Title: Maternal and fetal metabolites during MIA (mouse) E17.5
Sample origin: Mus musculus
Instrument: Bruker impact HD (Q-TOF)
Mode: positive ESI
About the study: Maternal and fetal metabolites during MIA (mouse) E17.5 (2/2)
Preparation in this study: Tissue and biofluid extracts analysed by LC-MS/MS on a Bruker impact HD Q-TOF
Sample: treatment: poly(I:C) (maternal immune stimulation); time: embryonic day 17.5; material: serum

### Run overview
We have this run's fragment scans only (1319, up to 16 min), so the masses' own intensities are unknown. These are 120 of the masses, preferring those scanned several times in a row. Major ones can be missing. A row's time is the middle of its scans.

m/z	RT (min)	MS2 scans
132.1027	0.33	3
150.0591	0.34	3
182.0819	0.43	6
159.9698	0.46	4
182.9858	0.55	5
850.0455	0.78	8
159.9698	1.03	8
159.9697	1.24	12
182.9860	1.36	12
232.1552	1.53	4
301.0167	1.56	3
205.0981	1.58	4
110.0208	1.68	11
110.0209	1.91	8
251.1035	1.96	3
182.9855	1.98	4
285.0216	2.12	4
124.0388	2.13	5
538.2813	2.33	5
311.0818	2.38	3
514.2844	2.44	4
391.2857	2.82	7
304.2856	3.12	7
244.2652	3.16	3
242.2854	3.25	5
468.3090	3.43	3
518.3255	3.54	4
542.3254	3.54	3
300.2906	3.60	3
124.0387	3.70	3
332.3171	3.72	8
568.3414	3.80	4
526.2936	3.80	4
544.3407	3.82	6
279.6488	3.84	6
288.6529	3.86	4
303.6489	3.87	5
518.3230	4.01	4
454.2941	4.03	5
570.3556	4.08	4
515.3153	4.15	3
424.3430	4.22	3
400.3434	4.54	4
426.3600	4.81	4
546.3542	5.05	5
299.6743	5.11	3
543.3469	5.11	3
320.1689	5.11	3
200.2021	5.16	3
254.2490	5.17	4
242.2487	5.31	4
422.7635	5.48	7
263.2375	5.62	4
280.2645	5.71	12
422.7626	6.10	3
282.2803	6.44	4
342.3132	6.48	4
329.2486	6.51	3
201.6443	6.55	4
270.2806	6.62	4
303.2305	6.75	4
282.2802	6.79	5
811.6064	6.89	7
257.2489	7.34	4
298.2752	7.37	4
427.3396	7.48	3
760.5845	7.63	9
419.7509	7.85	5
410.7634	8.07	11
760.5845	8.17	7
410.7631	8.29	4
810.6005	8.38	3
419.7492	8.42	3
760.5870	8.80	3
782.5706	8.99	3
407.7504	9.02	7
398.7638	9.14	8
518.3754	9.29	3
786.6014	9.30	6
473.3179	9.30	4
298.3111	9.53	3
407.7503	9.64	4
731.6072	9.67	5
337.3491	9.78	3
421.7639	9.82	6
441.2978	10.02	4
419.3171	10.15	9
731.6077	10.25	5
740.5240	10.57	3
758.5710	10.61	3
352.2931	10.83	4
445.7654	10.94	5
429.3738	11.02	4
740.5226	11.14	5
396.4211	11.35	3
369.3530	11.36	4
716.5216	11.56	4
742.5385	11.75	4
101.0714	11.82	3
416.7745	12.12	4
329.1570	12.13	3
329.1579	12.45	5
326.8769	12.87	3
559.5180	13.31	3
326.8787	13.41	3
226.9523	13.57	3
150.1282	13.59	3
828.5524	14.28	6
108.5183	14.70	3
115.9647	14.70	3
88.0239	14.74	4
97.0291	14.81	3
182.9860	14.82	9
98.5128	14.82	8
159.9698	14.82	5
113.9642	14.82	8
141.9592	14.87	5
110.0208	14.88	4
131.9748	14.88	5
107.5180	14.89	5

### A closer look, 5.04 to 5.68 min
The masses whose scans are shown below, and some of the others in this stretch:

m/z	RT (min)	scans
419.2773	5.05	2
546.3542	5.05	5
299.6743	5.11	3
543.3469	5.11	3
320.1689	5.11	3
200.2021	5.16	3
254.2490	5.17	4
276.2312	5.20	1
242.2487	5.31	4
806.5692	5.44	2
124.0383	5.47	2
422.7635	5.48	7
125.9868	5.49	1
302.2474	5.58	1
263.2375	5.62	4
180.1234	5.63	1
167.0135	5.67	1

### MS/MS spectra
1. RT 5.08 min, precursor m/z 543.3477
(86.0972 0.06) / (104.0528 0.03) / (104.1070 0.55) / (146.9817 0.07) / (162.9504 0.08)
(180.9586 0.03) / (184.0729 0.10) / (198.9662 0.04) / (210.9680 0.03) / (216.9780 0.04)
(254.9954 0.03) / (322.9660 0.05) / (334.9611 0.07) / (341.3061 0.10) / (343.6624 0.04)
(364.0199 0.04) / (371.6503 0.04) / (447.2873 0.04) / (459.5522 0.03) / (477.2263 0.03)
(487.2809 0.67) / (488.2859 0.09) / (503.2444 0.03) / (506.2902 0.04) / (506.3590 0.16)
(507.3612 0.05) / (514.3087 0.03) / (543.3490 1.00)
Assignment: By mass alone: 104.1070 C5H14NO+, 86.0972 C5H12N+.

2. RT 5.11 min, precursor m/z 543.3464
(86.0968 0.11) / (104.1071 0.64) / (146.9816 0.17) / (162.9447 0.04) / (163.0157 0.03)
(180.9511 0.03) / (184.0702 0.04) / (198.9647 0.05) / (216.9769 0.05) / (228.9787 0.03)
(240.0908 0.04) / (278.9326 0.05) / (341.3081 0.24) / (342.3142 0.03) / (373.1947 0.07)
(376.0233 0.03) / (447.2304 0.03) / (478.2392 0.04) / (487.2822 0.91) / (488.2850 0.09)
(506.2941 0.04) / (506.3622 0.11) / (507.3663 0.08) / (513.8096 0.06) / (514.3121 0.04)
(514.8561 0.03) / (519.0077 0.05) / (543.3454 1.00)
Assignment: Mass differences fit C4H8 to 487.2822. By mass alone: 104.1071 C5H14NO+, 86.0968 C5H12N+.

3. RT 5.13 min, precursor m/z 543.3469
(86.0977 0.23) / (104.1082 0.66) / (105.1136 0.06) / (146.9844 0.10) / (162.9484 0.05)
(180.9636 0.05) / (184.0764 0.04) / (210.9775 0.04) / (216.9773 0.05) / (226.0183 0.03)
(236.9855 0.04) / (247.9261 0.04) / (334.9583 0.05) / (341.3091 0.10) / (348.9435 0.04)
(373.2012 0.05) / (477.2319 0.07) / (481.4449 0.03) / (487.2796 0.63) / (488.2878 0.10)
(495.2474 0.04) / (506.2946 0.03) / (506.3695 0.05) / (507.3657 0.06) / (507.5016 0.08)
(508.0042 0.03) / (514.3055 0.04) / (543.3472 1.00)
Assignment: By mass alone: 104.1082 C5H14NO+, 86.0977 C5H12N+.

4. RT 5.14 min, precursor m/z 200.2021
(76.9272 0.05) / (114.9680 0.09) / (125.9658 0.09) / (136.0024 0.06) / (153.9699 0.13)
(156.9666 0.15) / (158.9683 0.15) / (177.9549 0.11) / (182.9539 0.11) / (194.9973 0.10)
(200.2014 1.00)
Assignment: Ion formula probably C12H26NO+. A better scan would help confirm this.

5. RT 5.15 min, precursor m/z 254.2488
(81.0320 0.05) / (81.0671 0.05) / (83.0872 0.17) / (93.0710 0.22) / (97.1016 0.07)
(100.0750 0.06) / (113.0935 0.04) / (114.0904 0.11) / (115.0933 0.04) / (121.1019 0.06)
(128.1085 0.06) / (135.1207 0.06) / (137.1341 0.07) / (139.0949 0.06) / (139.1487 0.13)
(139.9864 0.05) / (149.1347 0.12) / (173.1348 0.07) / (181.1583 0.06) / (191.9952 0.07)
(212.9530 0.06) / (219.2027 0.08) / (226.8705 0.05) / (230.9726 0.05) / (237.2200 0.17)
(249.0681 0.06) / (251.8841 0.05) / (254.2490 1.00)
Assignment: The ion is C16H32NO+.

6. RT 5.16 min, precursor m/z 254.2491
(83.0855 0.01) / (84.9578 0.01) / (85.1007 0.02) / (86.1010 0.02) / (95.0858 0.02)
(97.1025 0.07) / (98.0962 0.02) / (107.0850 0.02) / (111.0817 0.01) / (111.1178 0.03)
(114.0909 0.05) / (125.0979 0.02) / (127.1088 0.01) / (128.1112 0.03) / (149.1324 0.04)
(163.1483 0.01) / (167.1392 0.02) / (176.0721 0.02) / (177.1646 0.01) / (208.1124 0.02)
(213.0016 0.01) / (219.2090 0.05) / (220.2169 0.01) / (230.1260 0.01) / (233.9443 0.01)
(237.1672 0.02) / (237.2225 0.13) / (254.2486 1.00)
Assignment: Likely the lipid FA 16:1 amide (C16H31NO, [M+H]+). Estimated probability 0.75.
Assigned peaks: 254.2486: C16H32NO+ precursor | 237.2225: C16H29O+ (loss of NH3) | 219.2090: C16H27+ (loss of H2O + NH3) | 177.1646: C13H21+ | 114.0909: C6H12NO+ (loss of C10H20) | 111.1178: C8H15+ (loss of C8H17NO) | 111.0817: C7H11O+ (loss of C9H21N) | 107.0850: C8H11+ | 98.0962: C6H12N+ (loss of C10H20O) | 97.1025: C7H13+ (loss of C9H19NO) | 95.0858: C7H11+ (loss of C9H21NO) | 85.1007: C6H13+ (loss of C10H19NO) | 83.0855: C6H11+ (loss of C10H21NO)

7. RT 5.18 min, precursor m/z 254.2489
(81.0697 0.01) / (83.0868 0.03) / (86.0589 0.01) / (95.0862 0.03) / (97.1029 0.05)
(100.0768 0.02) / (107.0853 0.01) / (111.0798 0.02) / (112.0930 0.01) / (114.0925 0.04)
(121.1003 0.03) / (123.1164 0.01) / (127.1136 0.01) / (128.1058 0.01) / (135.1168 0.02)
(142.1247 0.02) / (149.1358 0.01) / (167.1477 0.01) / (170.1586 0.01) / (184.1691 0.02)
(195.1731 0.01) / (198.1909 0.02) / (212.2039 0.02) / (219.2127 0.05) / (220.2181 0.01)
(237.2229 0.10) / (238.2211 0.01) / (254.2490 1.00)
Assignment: C16H32NO+; most likely C16H31NO as [M+H]+. No structure assigned. Estimated probability 0.88. Likely class: Fatty Acyls.
Assigned peaks: 254.2490: C16H32NO+ precursor | 237.2229: C16H29O+ (loss of NH3) | 195.1731: C13H23O+ (loss of C3H9N) | 184.1691: C11H22NO+ (loss of C5H10) | 135.1168: C10H15+ | 128.1058: C7H14NO+ (loss of C9H18) | 123.1164: C9H15+ (loss of C7H17NO) | 121.1003: C9H13+ | 114.0925: C6H12NO+ (loss of C10H20) | 111.0798: C7H11O+ (loss of C9H21N) | 107.0853: C8H11+ | 100.0768: C5H10NO+ (loss of C11H22) | 95.0862: C7H11+ (loss of C9H21NO) | 86.0589: C4H8NO+ (loss of C12H24) | 83.0868: C6H11+ (loss of C10H21NO) | 81.0697: C6H9+ (loss of C10H23NO)

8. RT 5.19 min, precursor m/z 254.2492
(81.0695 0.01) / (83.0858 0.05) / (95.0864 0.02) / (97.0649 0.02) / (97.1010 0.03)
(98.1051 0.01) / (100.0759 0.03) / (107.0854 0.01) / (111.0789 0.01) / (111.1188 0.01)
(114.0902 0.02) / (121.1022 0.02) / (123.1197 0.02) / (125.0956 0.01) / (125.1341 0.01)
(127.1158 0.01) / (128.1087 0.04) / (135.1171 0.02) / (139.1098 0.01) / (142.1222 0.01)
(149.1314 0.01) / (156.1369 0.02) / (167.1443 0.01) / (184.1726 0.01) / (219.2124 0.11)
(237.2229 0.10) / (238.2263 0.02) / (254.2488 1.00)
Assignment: C16H32NO+; most likely C16H31NO as [M+H]+. No structure assigned. Estimated probability 0.88.
Assigned peaks: 254.2488: C16H32NO+ precursor | 237.2229: C16H29O+ (loss of NH3) | 219.2124: C16H27+ (loss of H2O + NH3) | 167.1443: C11H19O+ (loss of C5H13N) | 156.1369: C9H18NO+ (loss of C7H14) | 142.1222: C8H16NO+ (loss of C8H16) | 135.1171: C10H15+ | 125.0956: C8H13O+ (loss of C8H19N) | 121.1022: C9H13+ | 114.0902: C6H12NO+ (loss of C10H20) | 107.0854: C8H11+ | 100.0759: C5H10NO+ (loss of C11H22) | 97.1010: C7H13+ (loss of C9H19NO) | 97.0649: C6H9O+ (loss of C10H23N) | 95.0864: C7H11+ (loss of C9H21NO) | 83.0858: C6H11+ (loss of C10H21NO) | 81.0695: C6H9+ (loss of C10H23NO)

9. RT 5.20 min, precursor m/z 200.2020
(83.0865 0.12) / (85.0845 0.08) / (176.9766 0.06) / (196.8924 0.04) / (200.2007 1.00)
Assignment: Ion formula probably C12H26NO+.

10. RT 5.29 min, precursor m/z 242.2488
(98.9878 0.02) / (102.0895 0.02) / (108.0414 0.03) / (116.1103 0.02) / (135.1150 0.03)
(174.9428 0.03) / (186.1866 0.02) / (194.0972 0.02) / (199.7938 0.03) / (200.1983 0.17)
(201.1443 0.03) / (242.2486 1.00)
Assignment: C15H32NO+; most likely C15H31NO as [M+H]+. No structure assigned.

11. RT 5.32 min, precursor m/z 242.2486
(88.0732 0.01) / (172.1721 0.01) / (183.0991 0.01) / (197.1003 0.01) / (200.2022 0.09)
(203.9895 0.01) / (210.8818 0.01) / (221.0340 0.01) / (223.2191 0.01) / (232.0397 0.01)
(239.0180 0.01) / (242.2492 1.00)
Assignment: C15H32NO+; most likely C15H31NO as [M+H]+. No structure assigned. Estimated probability 0.82.
Chance of each structure for C15H31NO [M+H]+: N-propyldodecanamide, CCCCCCCCCCCC(=O)NCCC: 0.12 | other: 0.88
Assigned peaks: 242.2492: C15H32NO+ precursor | 200.2022: C12H26NO+ (loss of C3H6)

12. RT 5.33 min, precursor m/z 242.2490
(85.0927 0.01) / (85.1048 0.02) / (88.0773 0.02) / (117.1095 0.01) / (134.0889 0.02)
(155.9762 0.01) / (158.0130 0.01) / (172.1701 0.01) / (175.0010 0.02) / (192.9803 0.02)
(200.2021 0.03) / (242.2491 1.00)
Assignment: Ion formula probably C15H32NO+. A better scan would help confirm this.

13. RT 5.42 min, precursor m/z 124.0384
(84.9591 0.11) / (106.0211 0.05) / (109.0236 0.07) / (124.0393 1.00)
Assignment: Ion formula probably C6H6NO2+. A better scan would help confirm this.

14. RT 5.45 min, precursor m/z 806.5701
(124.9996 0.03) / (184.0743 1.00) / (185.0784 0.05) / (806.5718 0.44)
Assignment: Likely the lipid PC 38:6 (C46H80NO8P, [M+H]+). Estimated probability 0.90.

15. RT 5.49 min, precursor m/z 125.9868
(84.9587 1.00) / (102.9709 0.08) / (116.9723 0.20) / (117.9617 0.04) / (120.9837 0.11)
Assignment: Reads as inorganic or metal-containing ion. Estimated probability 0.80.

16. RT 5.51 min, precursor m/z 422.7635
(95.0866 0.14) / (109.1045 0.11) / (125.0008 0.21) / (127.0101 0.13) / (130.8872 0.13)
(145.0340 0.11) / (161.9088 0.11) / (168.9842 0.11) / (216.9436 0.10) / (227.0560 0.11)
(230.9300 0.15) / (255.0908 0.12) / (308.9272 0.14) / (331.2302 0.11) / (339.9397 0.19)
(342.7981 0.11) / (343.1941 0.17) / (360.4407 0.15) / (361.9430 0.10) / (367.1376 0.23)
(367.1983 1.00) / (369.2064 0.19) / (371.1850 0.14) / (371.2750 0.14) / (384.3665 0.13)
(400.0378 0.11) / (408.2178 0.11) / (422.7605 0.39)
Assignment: Mass differences fit HPO3 to 342.7981. By mass alone: 95.0866 C7H11+.

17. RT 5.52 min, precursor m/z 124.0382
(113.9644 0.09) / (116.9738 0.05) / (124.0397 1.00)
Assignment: The ion is C6H6NO2+. A better scan would help confirm this.

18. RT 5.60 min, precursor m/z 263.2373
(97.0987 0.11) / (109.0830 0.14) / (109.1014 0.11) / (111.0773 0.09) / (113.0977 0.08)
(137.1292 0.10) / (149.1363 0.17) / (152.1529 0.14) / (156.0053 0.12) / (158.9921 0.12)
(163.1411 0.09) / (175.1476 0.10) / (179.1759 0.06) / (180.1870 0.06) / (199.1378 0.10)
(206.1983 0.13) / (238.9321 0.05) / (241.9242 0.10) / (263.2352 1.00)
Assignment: The ion is C18H31O+. A better scan would help confirm this.

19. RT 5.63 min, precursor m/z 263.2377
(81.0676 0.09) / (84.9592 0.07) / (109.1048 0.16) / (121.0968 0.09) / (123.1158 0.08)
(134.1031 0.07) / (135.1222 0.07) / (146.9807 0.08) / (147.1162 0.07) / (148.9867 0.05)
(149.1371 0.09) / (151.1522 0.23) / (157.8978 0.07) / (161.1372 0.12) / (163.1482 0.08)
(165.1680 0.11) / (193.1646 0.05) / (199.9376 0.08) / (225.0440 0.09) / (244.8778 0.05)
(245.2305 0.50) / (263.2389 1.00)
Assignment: The ion is C18H31O+.

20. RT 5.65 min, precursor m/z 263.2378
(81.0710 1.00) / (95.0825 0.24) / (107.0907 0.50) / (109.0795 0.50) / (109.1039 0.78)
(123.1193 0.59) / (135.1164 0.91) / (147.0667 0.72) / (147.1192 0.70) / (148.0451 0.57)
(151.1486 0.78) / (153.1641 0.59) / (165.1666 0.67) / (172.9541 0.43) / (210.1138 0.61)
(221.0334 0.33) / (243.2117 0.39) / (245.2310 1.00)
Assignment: By mass alone: 153.1641 C11H21+, 151.1486 C11H19+, 81.0710 C6H9+.

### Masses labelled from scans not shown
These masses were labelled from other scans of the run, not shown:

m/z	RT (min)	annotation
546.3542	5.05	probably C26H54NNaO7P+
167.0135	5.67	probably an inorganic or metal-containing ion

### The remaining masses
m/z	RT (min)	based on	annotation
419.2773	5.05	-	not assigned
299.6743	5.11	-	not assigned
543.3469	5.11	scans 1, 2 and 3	not assigned
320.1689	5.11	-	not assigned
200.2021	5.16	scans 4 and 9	tentatively C12H26NO+
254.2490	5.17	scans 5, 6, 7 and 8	likely FA 16:1 amide, C16H31NO [M+H]+
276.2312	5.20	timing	probably [M+Na]+ of the molecule that gives 254.2490 (likely FA 16:1 amide)
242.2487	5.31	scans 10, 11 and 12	probably C15H31NO [M+H]+
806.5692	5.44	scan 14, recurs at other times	likely PC 38:6, C46H80NO8P [M+H]+ (perhaps background, or a peak's tail)
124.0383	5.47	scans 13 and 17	tentatively C6H6NO2+
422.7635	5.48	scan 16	not assigned
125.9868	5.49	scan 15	probably an inorganic or metal-containing ion
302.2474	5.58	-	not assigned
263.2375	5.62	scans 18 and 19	probably C18H31O+
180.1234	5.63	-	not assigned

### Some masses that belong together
- At 5.17 min, 2 masses probably come from one molecule, likely FA 16:1 amide (C16H31NO): 254.2490 [M+H]+ and 276.2312 [M+Na]+.